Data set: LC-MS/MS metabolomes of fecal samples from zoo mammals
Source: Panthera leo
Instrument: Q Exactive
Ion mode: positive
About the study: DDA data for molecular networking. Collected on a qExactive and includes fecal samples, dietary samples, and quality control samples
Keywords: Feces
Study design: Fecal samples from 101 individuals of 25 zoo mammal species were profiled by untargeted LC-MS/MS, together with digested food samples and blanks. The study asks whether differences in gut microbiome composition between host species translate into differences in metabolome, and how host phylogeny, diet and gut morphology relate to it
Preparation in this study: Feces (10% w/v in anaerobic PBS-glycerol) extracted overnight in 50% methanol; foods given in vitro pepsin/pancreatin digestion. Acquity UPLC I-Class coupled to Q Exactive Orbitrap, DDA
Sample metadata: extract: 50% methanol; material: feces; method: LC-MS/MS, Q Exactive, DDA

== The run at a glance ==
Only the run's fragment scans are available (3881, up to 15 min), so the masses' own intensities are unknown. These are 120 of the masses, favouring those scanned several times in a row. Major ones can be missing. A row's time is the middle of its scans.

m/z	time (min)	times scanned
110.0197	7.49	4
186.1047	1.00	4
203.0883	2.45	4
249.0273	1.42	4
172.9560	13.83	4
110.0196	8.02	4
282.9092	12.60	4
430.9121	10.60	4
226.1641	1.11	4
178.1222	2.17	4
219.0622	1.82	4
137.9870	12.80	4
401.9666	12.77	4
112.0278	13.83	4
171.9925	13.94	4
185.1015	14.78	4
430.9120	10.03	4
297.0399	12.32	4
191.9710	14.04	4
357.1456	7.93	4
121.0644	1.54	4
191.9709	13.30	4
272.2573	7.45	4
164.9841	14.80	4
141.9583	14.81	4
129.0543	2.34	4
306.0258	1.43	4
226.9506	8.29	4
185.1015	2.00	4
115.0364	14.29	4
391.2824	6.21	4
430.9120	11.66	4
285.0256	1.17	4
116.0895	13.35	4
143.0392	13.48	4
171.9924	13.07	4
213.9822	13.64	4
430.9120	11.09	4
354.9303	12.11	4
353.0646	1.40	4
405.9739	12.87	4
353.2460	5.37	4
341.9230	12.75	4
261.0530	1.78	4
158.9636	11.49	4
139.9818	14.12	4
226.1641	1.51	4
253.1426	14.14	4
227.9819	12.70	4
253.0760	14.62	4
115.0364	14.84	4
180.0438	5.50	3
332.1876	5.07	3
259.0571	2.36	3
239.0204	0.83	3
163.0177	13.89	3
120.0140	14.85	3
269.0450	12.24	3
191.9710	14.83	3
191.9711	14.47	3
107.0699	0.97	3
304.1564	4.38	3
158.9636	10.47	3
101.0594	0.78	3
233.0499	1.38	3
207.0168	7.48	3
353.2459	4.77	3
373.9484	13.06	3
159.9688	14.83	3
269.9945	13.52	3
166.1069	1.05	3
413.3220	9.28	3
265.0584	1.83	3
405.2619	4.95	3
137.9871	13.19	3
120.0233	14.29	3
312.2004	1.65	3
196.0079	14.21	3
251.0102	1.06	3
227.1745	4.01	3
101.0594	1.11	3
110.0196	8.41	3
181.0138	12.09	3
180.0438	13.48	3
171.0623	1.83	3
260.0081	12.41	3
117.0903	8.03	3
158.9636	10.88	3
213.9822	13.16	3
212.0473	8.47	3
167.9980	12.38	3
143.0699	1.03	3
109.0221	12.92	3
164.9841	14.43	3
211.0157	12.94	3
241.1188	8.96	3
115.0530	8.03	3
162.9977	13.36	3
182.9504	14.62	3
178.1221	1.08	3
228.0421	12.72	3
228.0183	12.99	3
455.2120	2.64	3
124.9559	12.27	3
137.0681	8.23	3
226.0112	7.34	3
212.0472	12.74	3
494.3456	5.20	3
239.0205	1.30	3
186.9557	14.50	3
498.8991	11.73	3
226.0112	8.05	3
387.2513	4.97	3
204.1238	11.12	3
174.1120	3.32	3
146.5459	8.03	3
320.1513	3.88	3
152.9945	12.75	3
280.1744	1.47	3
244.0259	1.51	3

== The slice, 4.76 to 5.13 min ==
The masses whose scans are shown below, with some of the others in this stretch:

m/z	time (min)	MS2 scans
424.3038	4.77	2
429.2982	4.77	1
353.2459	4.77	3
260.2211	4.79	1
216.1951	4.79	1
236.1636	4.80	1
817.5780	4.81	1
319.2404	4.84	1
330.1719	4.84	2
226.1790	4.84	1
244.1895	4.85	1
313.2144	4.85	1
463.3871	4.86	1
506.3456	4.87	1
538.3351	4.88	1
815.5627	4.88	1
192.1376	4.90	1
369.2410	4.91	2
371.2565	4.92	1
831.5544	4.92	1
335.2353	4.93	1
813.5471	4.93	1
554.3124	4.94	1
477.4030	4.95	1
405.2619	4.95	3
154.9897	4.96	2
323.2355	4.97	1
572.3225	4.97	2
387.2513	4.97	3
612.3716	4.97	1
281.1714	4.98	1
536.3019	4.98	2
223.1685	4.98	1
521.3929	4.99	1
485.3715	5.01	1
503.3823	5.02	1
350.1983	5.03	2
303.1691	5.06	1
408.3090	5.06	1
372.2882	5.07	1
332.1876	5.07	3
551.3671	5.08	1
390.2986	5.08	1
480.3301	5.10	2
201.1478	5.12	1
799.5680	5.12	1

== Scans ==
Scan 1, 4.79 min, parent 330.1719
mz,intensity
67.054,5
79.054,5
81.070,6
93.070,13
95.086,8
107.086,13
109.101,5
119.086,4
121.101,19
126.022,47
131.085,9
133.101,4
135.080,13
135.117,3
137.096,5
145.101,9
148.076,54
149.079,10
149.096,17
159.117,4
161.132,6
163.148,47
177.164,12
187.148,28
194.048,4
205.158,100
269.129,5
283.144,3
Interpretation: Tentatively the lipid FA 14:3 amide of taurine (C16H27NO4S, [M+H]+).
Peak formulas, by exact mass: 67.054 C5H7+; 79.054 C6H7+; 81.070 C6H9+; 93.070 C7H9+; 95.086 C7H11+; 107.086 C8H11+; 109.101 C8H13+; 119.086 C9H11+; 121.101 C9H13+; 126.022 C2H8NO3S+; 131.085 C10H11+; 135.080 C9H11O+; 137.096 C9H13O+; 145.101 C11H13+; 148.076 C9H10NO+; 149.096 C10H13O+; 159.117 C12H15+; 161.132 C12H17+; 163.148 C12H19+; 177.164 C13H21+; 187.148 C14H19+; 194.048 C6H12NO4S+; 205.158 C14H21O+

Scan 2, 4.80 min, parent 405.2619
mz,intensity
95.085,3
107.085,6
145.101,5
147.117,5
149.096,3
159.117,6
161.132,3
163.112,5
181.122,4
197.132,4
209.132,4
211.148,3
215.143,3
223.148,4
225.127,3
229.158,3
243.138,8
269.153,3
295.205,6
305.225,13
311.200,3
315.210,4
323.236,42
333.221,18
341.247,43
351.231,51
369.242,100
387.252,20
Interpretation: Level 2: 3a-7,12-diketo-cholanic-acid | C24H36O5 | [M+H]+ | O=C1CC2C(C(=O)CC3CC(O)CCC32C)C2CCC(C(C)CCC(=O)O)C12C. (Lipids and lipid-like molecules / Steroids and steroid derivatives).
Peak formulas, by exact mass: 95.085 C7H11+; 107.085 C8H11+; 145.101 C11H13+; 147.117 C11H15+; 149.096 C10H13O+; 159.117 C12H15+; 161.132 C12H17+; 163.112 C11H15O+; 197.132 C15H17+; 209.132 C16H17+; 211.148 C16H19+; 215.143 C15H19O+; 229.158 C16H21O+; 243.138 C16H19O2+; 305.225 C23H29+; 311.200 C21H27O2+; 323.236 C23H31O+; 333.221 C24H29O+; 341.247 C23H33O2+ (loss of CH2O2 + H2O); 351.231 C24H31O2+ (loss of 3 H2O); 369.242 C24H33O3+ (loss of 2 H2O); 387.252 C24H35O4+ (loss of H2O)

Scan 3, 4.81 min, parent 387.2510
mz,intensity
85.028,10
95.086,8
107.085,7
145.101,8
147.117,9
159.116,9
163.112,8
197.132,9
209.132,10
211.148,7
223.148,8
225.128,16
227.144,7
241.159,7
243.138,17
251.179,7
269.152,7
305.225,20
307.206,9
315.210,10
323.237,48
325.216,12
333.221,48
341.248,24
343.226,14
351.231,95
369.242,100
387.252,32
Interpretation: Appears at about the same time as scan 2, and together they fit one molecule, C24H36O5, as [M+H]+ there and [M+H-H2O]+ here. So this ion is probably C24H35O4+.
Peak formulas, by exact mass: 95.086 C7H11+; 107.085 C8H11+; 145.101 C11H13+; 147.117 C11H15+; 159.116 C12H15+; 163.112 C11H15O+; 197.132 C15H17+; 209.132 C16H17+; 211.148 C16H19+; 223.148 C17H19+; 225.128 C16H17O+; 227.144 C16H19O+; 241.159 C17H21O+; 243.138 C16H19O2+; 251.179 C19H23+; 307.206 C22H27O+; 323.237 C23H31O+ (loss of CH2O2 + H2O); 325.216 C22H29O2+ (loss of C2H6O2); 333.221 C24H29O+ (loss of 3 H2O); 341.248 C23H33O2+ (loss of CH2O2); 351.231 C24H31O2+ (loss of 2 H2O); 369.242 C24H33O3+ (loss of H2O); 387.252 precursor

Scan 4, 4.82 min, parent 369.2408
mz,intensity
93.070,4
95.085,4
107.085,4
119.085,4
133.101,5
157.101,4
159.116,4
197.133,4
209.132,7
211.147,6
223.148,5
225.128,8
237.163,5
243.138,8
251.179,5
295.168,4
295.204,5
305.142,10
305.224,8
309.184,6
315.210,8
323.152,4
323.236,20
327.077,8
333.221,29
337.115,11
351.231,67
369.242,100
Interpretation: Elutes with scan 2, and together they fit one molecule, C24H36O5, as [M+H]+ there and [M+H-2H2O]+ here. So this ion is probably C24H33O3+.
Peak formulas, by exact mass: 93.070 C7H9+; 95.085 C7H11+; 107.085 C8H11+; 119.085 C9H11+; 133.101 C10H13+; 157.101 C12H13+; 159.116 C12H15+; 197.133 C15H17+; 209.132 C16H17+; 211.147 C16H19+; 223.148 C17H19+; 225.128 C16H17O+; 243.138 C16H19O2+; 251.179 C19H23+; 309.184 C21H25O2+ (loss of C3H8O); 315.210 C24H27+ (loss of 3 H2O); 323.236 C23H31O+ (loss of CH2O2); 333.221 C24H29O+ (loss of 2 H2O); 351.231 C24H31O2+ (loss of H2O); 369.242 precursor

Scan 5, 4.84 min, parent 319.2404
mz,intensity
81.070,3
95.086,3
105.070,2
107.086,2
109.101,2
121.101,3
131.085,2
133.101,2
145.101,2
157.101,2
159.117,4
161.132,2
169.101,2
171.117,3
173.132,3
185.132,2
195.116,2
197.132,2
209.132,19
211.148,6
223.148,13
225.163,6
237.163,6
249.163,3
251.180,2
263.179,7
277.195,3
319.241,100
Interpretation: Tentative composition C24H31+. Possibly formed in the source.
Peak formulas, by exact mass: 81.070 C6H9+; 95.086 C7H11+; 105.070 C8H9+; 107.086 C8H11+; 109.101 C8H13+; 121.101 C9H13+; 131.085 C10H11+; 133.101 C10H13+; 145.101 C11H13+; 157.101 C12H13+; 159.117 C12H15+; 161.132 C12H17+; 169.101 C13H13+; 171.117 C13H15+; 173.132 C13H17+; 185.132 C14H17+; 195.116 C15H15+; 197.132 C15H17+; 209.132 C16H17+; 211.148 C16H19+; 223.148 C17H19+ (loss of C7H12); 225.163 C17H21+ (loss of C7H10); 237.163 C18H21+ (loss of C6H10); 249.163 C19H21+ (loss of C5H10); 251.180 C19H23+ (loss of C5H8); 263.179 C20H23+ (loss of C4H8); 277.195 C21H25+ (loss of C3H6); 319.241 precursor

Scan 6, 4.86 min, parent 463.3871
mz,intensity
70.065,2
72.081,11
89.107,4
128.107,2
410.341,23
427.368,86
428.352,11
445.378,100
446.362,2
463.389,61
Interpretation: Ion C28H51N2O3+, likely [M+H]+ of C28H50N2O3; structure open. Class: Steroids and steroid derivatives.
Peak formulas, by exact mass: 72.081 C4H10N+; 89.107 C4H13N2+; 410.341 C28H44NO+ (loss of 2 H2O + NH3); 427.368 C28H47N2O+ (loss of 2 H2O); 428.352 C28H46NO2+ (loss of H2O + NH3); 445.378 C28H49N2O2+ (loss of H2O); 463.389 precursor

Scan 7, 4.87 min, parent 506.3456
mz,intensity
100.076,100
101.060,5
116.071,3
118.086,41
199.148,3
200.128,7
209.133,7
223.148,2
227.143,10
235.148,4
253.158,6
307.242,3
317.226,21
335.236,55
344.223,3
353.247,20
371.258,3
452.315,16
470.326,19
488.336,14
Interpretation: Ion C29H48NO6+, likely [M+H]+ of C29H47NO6; structure open. Class: Steroids and steroid derivatives.
Peak formulas, by exact mass: 100.076 C5H10NO+; 101.060 C5H9O2+; 118.086 C5H12NO2+; 200.128 C10H18NO3+; 209.133 C16H17+; 227.143 C16H19O+; 253.158 C18H21O+; 452.315 C29H42NO3+ (loss of 3 H2O); 470.326 C29H44NO4+ (loss of 2 H2O); 488.336 C29H46NO5+ (loss of H2O)

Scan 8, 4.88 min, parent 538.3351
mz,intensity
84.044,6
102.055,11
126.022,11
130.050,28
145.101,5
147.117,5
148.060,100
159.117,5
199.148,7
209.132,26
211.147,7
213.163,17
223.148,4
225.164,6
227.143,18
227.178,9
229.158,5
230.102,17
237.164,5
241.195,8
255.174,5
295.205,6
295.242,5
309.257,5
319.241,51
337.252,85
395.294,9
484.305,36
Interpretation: [M+H]+ of Glu-CA (C29H47NO8); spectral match. CC(CCC(=O)NC(CCC(=O)O)C(=O)O)C1CCC2C3C(O)CC4CC(O)CCC4(C)C3CC(O)C12C.
Peak formulas, by exact mass: 84.044 C4H6NO+; 102.055 C4H8NO2+; 130.050 C5H8NO3+; 145.101 C11H13+; 147.117 C11H15+; 148.060 C5H10NO4+; 159.117 C12H15+; 199.148 C15H19+; 209.132 C16H17+; 211.147 C16H19+; 213.163 C16H21+; 223.148 C17H19+; 225.164 C17H21+; 227.143 C16H19O+; 229.158 C16H21O+; 230.102 C10H16NO5+; 237.164 C18H21+; 241.195 C18H25+; 255.174 C18H23O+; 295.205 C21H27O+; 295.242 C22H31+; 309.257 C23H33+; 484.305 C29H42NO5+ (loss of 3 H2O)

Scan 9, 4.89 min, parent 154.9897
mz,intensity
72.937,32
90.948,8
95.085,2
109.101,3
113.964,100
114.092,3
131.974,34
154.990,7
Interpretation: Reads as inorganic or metal-containing ion.

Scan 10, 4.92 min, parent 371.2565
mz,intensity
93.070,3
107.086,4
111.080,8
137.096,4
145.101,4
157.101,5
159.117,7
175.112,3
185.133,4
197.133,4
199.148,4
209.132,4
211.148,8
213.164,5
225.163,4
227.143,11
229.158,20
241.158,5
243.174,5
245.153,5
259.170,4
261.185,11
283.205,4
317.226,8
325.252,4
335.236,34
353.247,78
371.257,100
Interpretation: Composition C24H35O3+; not identified further. Class: Steroids and steroid derivatives.
Peak formulas, by exact mass: 93.070 C7H9+; 107.086 C8H11+; 111.080 C7H11O+; 137.096 C9H13O+; 145.101 C11H13+; 157.101 C12H13+; 159.117 C12H15+; 175.112 C12H15O+; 185.133 C14H17+; 197.133 C15H17+; 199.148 C15H19+; 209.132 C16H17+; 211.148 C16H19+; 213.164 C16H21+; 225.163 C17H21+; 227.143 C16H19O+; 229.158 C16H21O+; 241.158 C17H21O+; 243.174 C17H23O+; 245.153 C16H21O2+; 261.185 C17H25O2+; 283.205 C20H27O+ (loss of C4H8O2); 317.226 C24H29+ (loss of 3 H2O); 325.252 C23H33O+ (loss of CH2O2); 335.236 C24H31O+ (loss of 2 H2O); 353.247 C24H33O2+ (loss of H2O); 371.257 precursor

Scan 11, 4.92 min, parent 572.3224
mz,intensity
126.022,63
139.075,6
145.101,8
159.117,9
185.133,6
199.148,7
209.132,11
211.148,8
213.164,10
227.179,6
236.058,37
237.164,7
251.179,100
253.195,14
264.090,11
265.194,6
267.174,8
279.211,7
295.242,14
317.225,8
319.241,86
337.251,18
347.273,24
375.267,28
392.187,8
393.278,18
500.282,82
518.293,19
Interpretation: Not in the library, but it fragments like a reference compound (CC(CCC(O)C(C)C(=O)NCCS(=O)(=O)O)C1CCC2C3C(O)CC4CC(O)CCC4(C)C3CC(O)C12C) offset by -2.0157 = -H2. Ion C29H50NO8S+, neutral C29H49NO8S. The scaffold is a hypothesis.
Peak formulas, by exact mass: 126.022 C2H8NO3S+; 145.101 C11H13+; 159.117 C12H15+; 185.133 C14H17+; 199.148 C15H19+; 209.132 C16H17+; 211.148 C16H19+; 213.164 C16H21+; 227.179 C17H23+; 236.058 C8H14NO5S+; 237.164 C18H21+; 251.179 C19H23+; 253.195 C19H25+; 264.090 C10H18NO5S+; 265.194 C20H25+; 267.174 C19H23O+; 279.211 C21H27+; 295.242 C22H31+; 347.273 C26H35+; 375.267 C27H35O+; 393.278 C27H37O2+; 500.282 C29H42NO4S+; 518.293 C29H44NO5S+ (loss of 3 H2O)

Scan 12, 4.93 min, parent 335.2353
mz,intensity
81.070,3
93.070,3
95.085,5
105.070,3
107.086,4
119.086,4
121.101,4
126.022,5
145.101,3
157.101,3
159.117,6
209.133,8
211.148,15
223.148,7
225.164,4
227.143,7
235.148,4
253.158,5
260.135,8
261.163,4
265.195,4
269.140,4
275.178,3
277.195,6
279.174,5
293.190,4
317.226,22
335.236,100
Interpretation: Tentative composition C24H31O+.
Peak formulas, by exact mass: 81.070 C6H9+; 93.070 C7H9+; 95.085 C7H11+; 105.070 C8H9+; 107.086 C8H11+; 119.086 C9H11+; 121.101 C9H13+; 145.101 C11H13+; 157.101 C12H13+; 159.117 C12H15+; 209.133 C16H17+; 211.148 C16H19+; 223.148 C17H19+; 225.164 C17H21+; 227.143 C16H19O+; 235.148 C18H19+; 253.158 C18H21O+ (loss of C6H10); 261.163 C20H21+ (loss of C4H10O); 265.195 C20H25+ (loss of C4H6O); 275.178 C21H23+ (loss of C3H8O); 277.195 C21H25+ (loss of C3H6O); 279.174 C20H23O+ (loss of C4H8); 293.190 C21H25O+ (loss of C3H6); 317.226 C24H29+ (loss of H2O); 335.236 precursor

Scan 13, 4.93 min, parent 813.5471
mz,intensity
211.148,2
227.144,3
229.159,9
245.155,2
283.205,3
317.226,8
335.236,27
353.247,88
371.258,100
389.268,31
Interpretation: Composition C48H77O10+; not identified further. Class: Steroids and steroid derivatives.
Peak formulas, by exact mass: 229.159 C16H21O+; 317.226 C24H29+; 335.236 C24H31O+; 353.247 C24H33O2+; 371.258 C24H35O3+; 389.268 C24H37O4+

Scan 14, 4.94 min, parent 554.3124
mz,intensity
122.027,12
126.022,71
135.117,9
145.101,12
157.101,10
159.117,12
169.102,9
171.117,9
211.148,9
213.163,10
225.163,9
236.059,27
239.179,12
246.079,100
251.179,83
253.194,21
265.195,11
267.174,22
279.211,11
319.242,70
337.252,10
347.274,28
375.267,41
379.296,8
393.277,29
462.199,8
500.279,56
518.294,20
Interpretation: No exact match. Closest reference: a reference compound, CC(CCC(O)C(C)C(=O)NCCS(=O)(=O)O)C1CCC2C3C(O)CC4CC(O)CCC4(C)C3CC(O)C12C ([M+H-H2O]+ 556.3303), shifted by -2.0157 (-H2). That gives C29H48NO7S+. The formula is firmer than the structure.
Peak formulas, by exact mass: 126.022 C2H8NO3S+; 135.117 C10H15+; 145.101 C11H13+; 157.101 C12H13+; 159.117 C12H15+; 169.102 C13H13+; 171.117 C13H15+; 211.148 C16H19+; 213.163 C16H21+; 225.163 C17H21+; 236.059 C8H14NO5S+; 239.179 C18H23+; 246.079 C10H16NO4S+; 251.179 C19H23+; 253.194 C19H25+; 265.195 C20H25+; 267.174 C19H23O+; 279.211 C21H27+; 337.252 C24H33O+; 347.274 C26H35+; 375.267 C27H35O+; 500.279 C26H44O7S+•; 518.294 C29H44NO5S+ (loss of 2 H2O)

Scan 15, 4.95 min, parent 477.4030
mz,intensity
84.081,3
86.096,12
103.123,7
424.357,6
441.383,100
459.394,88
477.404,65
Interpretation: Ion C29H53N2O3+, likely [M+H]+ of C29H52N2O3; structure open. Class: Steroids and steroid derivatives.
Peak formulas, by exact mass: 86.096 C5H12N+; 103.123 C5H15N2+; 424.357 C29H46NO+ (loss of 2 H2O + NH3); 441.383 C29H49N2O+ (loss of 2 H2O); 459.394 C29H51N2O2+ (loss of H2O); 477.404 precursor
Structure candidates for C29H52N2O3 [M+H]+, most likely first: CC(CCC(=O)NCCCCCN)C1CCC2C3CC(O)C4CC(O)CCC4(C)C3CCC12C (in silico) 10%; CC(CCC(=O)NCCCN(C)C)C1CCC2C3CCC4CC(O)CCC4(C)C3CC(O)C12C 5%; something else 85%

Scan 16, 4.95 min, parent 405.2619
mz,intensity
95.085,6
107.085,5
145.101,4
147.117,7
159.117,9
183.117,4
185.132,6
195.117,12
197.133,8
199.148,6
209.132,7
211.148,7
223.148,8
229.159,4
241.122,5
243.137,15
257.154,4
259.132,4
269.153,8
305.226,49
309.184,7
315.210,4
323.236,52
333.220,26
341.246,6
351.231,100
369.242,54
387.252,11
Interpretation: Putatively 3a-7,12-diketo-cholanic-acid (C24H36O5, [M+H]+): CC(CCC(=O)O)C1CCC2C3C(=O)CC4CC(O)CCC4(C)C3CC(=O)C12C. Class: Lipids and lipid-like molecules > Steroids and steroid derivatives.
Peak formulas, by exact mass: 95.085 C7H11+; 107.085 C8H11+; 145.101 C11H13+; 147.117 C11H15+; 159.117 C12H15+; 183.117 C14H15+; 185.132 C14H17+; 195.117 C15H15+; 197.133 C15H17+; 199.148 C15H19+; 209.132 C16H17+; 211.148 C16H19+; 229.159 C16H21O+; 243.137 C16H19O2+; 257.154 C17H21O2+; 305.226 C23H29+; 309.184 C21H25O2+; 323.236 C23H31O+; 351.231 C24H31O2+ (loss of 3 H2O); 369.242 C24H33O3+ (loss of 2 H2O); 387.252 C24H35O4+ (loss of H2O)

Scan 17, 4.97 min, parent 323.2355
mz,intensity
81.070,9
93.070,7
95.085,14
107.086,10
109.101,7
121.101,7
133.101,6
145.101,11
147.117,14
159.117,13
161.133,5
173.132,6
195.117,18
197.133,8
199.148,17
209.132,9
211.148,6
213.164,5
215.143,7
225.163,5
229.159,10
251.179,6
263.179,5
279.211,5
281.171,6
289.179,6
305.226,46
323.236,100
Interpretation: Composition C23H31O+; not identified further.
Peak formulas, by exact mass: 81.070 C6H9+; 93.070 C7H9+; 95.085 C7H11+; 107.086 C8H11+; 109.101 C8H13+; 121.101 C9H13+; 133.101 C10H13+; 145.101 C11H13+; 147.117 C11H15+; 159.117 C12H15+; 161.133 C12H17+; 173.132 C13H17+; 195.117 C15H15+; 197.133 C15H17+; 199.148 C15H19+; 209.132 C16H17+; 211.148 C16H19+; 213.164 C16H21+; 215.143 C15H19O+; 225.163 C17H21+ (loss of C6H10O); 229.159 C16H21O+ (loss of C7H10); 251.179 C19H23+ (loss of C4H8O); 263.179 C20H23+ (loss of C3H8O); 279.211 C21H27+ (loss of C2H4O); 305.226 C23H29+ (loss of H2O); 323.236 precursor

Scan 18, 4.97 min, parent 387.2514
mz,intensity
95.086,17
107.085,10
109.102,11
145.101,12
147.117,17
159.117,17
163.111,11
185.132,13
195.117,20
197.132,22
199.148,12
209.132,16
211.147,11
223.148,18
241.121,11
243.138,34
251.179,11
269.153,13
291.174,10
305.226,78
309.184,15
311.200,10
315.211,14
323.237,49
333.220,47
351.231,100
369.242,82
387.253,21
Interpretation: Appears at about the same time as scan 2, and the two masses fit one molecule, C24H36O5, as [M+H]+ there and [M+H-H2O]+ here. The ion is then C24H35O4+.
Peak formulas, by exact mass: 95.086 C7H11+; 107.085 C8H11+; 109.102 C8H13+; 145.101 C11H13+; 147.117 C11H15+; 159.117 C12H15+; 163.111 C11H15O+; 185.132 C14H17+; 195.117 C15H15+; 197.132 C15H17+; 199.148 C15H19+; 209.132 C16H17+; 211.147 C16H19+; 223.148 C17H19+; 241.121 C16H17O2+; 243.138 C16H19O2+; 251.179 C19H23+; 269.153 C18H21O2+; 291.174 C21H23O+; 305.226 C23H29+; 309.184 C21H25O2+; 311.200 C21H27O2+ (loss of C3H8O2); 315.211 C24H27+; 323.237 C23H31O+ (loss of CH2O2 + H2O); 333.220 C24H29O+ (loss of 3 H2O); 351.231 C24H31O2+ (loss of 2 H2O); 369.242 C24H33O3+ (loss of H2O); 387.253 precursor

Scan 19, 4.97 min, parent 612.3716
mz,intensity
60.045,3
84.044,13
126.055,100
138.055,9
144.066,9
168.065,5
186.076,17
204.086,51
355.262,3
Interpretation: Composition C32H54NO10+; not identified further. Class: Steroids and steroid derivatives.
Peak formulas, by exact mass: 84.044 C4H6NO+; 126.055 C6H8NO2+; 138.055 C7H8NO2+; 144.066 C6H10NO3+; 168.065 C8H10NO3+; 186.076 C8H12NO4+; 204.086 C8H14NO5+

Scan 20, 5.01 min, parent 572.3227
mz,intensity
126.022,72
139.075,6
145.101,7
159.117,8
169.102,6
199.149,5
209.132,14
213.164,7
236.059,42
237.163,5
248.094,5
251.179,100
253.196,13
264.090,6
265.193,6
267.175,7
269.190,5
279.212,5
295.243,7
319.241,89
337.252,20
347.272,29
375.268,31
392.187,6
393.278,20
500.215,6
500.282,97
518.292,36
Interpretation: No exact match. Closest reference: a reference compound, CC(CCC(O)C(C)C(=O)NCCS(=O)(=O)O)C1CCC2C3C(O)CC4CC(O)CCC4(C)C3CC(O)C12C ([M+H]+ 574.3408), shifted by -2.0157 (-H2). Formula C29H49NO8S, [M+H]+. The formula is firmer than the structure.
Peak formulas, by exact mass: 126.022 C2H8NO3S+; 145.101 C11H13+; 159.117 C12H15+; 169.102 C13H13+; 199.149 C15H19+; 209.132 C16H17+; 213.164 C16H21+; 236.059 C8H14NO5S+; 237.163 C18H21+; 248.094 C10H18NO4S+; 251.179 C19H23+; 253.196 C19H25+; 264.090 C10H18NO5S+; 267.175 C19H23O+; 347.272 C26H35+; 375.268 C27H35O+; 393.278 C27H37O2+; 500.282 C29H42NO4S+; 518.292 C29H44NO5S+ (loss of 3 H2O)

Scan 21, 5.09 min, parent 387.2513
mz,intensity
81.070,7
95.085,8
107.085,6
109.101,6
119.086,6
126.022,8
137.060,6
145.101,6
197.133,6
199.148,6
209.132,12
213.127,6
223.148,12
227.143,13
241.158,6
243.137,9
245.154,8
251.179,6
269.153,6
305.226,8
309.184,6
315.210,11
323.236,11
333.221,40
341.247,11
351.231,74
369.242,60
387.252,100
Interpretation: This mass peaks at the same time as that of scan 2, and together they fit one molecule, C24H36O5, as [M+H]+ there and [M+H-H2O]+ here. That would make the ion C24H35O4+.
Peak formulas, by exact mass: 95.085 C7H11+; 107.085 C8H11+; 109.101 C8H13+; 119.086 C9H11+; 145.101 C11H13+; 197.133 C15H17+; 199.148 C15H19+; 209.132 C16H17+; 213.127 C15H17O+; 223.148 C17H19+; 227.143 C16H19O+; 241.158 C17H21O+; 243.137 C16H19O2+; 245.154 C16H21O2+; 251.179 C19H23+; 305.226 C23H29+; 309.184 C21H25O2+; 323.236 C23H31O+ (loss of CH2O2 + H2O); 333.221 C24H29O+ (loss of 3 H2O); 341.247 C23H33O2+ (loss of CH2O2); 351.231 C24H31O2+ (loss of 2 H2O); 369.242 C24H33O3+ (loss of H2O); 387.252 precursor

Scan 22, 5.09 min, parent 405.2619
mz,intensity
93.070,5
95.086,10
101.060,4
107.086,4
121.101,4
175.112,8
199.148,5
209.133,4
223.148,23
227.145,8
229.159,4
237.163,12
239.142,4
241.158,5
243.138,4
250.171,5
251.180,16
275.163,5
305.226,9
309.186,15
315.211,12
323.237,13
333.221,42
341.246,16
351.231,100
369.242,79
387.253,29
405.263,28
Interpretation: Ion C24H37O5+, likely [M+H]+ of C24H36O5; structure open. Class: Steroids and steroid derivatives.
Peak formulas, by exact mass: 93.070 C7H9+; 95.086 C7H11+; 101.060 C5H9O2+; 107.086 C8H11+; 121.101 C9H13+; 175.112 C12H15O+; 199.148 C15H19+; 209.133 C16H17+; 241.158 C17H21O+; 305.226 C23H29+; 309.186 C21H25O2+; 315.211 C24H27+; 323.237 C23H31O+; 333.221 C24H29O+; 351.231 C24H31O2+ (loss of 3 H2O); 369.242 C24H33O3+ (loss of 2 H2O); 387.253 C24H35O4+ (loss of H2O); 405.263 precursor
Structure candidates for C24H36O5 [M+H]+, most likely first: 12alpha-hydroxy-3,7-diketocholanic acid, CC(CCC(=O)O)C1CCC2C3C(=O)CC4CC(=O)CCC4(C)C3CC(O)C12C 15%; 3alpha,12alpha-Dihydroxy-6-oxo-5beta-chol-7-en-24-oic Acid, CC(CCC(=O)O)C1CCC2C3=CC(=O)C4CC(O)CCC4(C)C3CC(O)C21C 9%; 6,7-diketolithocholic acid, CC(CCC(=O)O)C1CCC2C3C(=O)C(=O)C4CC(O)CCC4(C)C3CCC12C 4%; 3alpha-Hydroxy-1,7-dioxo-5beta-cholan-24-oic Acid, CC(CCC(=O)O)C1CCC2C3C(=O)CC4CC(O)CC(=O)C4(C)C3CCC12C 4%; 2beta,3beta-Dihydroxy-6-oxo-5alpha-chol-7-en-24-oic acid, CC(CCC(=O)O)C1CCC2C3=CC(=O)C4CC(O)C(O)CC4(C)C3CCC21C 3%; something else 65%

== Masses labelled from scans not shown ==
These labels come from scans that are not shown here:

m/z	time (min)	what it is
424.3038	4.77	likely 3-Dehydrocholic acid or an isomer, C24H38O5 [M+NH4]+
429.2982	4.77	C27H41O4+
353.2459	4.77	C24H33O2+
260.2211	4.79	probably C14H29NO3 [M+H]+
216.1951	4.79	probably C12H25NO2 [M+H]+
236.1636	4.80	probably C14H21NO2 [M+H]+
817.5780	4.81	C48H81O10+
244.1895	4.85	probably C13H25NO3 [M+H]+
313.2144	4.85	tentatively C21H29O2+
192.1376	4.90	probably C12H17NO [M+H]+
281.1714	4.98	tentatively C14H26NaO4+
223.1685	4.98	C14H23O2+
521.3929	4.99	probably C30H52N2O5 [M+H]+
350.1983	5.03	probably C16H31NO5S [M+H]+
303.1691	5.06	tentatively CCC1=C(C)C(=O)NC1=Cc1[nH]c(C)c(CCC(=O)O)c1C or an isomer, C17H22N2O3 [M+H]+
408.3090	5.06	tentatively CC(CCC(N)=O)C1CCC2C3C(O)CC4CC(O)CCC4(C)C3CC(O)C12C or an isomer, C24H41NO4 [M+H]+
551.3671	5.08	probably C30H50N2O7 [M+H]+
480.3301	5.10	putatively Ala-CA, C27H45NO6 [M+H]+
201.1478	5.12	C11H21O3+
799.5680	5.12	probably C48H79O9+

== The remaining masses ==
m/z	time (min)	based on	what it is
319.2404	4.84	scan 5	tentatively C24H31+
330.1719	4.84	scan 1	tentatively FA 14:3 amide of taurine, C16H27NO4S [M+H]+
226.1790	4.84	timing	probably [M+H-H2O]+ of the molecule that gives 244.1895 (C13H25NO3)
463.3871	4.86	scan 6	probably C28H50N2O3 [M+H]+
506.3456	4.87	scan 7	probably C29H47NO6 [M+H]+
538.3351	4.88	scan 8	putatively Glu-CA, C29H47NO8 [M+H]+
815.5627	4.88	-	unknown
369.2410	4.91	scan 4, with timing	probably [M+H-2H2O]+ of the molecule that gives 405.2619 (putatively 3a-7,12-diketo-cholanic-acid)
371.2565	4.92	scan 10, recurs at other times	C24H35O3+ (perhaps background, or a peak's tail)
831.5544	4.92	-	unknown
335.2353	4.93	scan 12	tentatively C24H31O+
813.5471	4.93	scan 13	C48H77O10+
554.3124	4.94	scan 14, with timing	probably [M+H-H2O]+ of the molecule that gives 572.3225 (C29H49NO8S)
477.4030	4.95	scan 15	probably C29H52N2O3 [M+H]+
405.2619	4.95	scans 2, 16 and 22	putatively 3a-7,12-diketo-cholanic-acid, C24H36O5 [M+H]+
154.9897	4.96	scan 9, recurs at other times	probably an inorganic or metal-containing ion (perhaps background, or a peak's tail)
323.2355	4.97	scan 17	C23H31O+
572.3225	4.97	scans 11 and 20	probably C29H49NO8S [M+H]+
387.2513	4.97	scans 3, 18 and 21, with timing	probably [M+H-H2O]+ of the molecule that gives 405.2619 (putatively 3a-7,12-diketo-cholanic-acid)
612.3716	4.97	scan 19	C32H54NO10+
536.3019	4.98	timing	probably [M+H-2H2O]+ of the molecule that gives 572.3225 (C29H49NO8S)
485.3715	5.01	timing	probably [M+H-2H2O]+ of the molecule that gives 521.3929 (C30H52N2O5)
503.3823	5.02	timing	probably [M+H-H2O]+ of the molecule that gives 521.3929 (C30H52N2O5)
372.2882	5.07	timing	probably [M+H-2H2O]+ of the molecule that gives 408.3090 (C24H41NO4)
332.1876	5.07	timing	probably [M+H-H2O]+ of the molecule that gives 350.1983 (C16H31NO5S)
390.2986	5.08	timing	probably [M+H-H2O]+ of the molecule that gives 408.3090 (C24H41NO4)

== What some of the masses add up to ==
- At 4.85 min, 2 masses probably come from one molecule, C13H25NO3: 244.1895 [M+H]+ and 226.1790 [M+H-H2O]+.
- At 4.95 min, 3 masses probably come from one molecule, putatively 3a-7,12-diketo-cholanic-acid (C24H36O5): 405.2619 [M+H]+, 387.2513 [M+H-H2O]+ and 369.2410 [M+H-2H2O]+.
- At 4.97 min, 3 masses probably come from one molecule, C29H49NO8S: 572.3225 [M+H]+, 554.3124 [M+H-H2O]+ and 536.3019 [M+H-2H2O]+.
- At 4.99 min, 3 masses probably come from one molecule, C30H52N2O5: 521.3929 [M+H]+, 503.3823 [M+H-H2O]+ and 485.3715 [M+H-2H2O]+.
- At 5.03 min, 2 masses probably come from one molecule, C16H31NO5S: 350.1983 [M+H]+ and 332.1876 [M+H-H2O]+.
- At 5.06 min, 3 masses probably come from one molecule, tentatively CC(CCC(N)=O)C1CCC2C3C(O)CC4CC(O)CCC4(C)C3CC(O)C12C or an isomer (C24H41NO4): 408.3090 [M+H]+, 390.2986 [M+H-H2O]+ and 372.2882 [M+H-2H2O]+.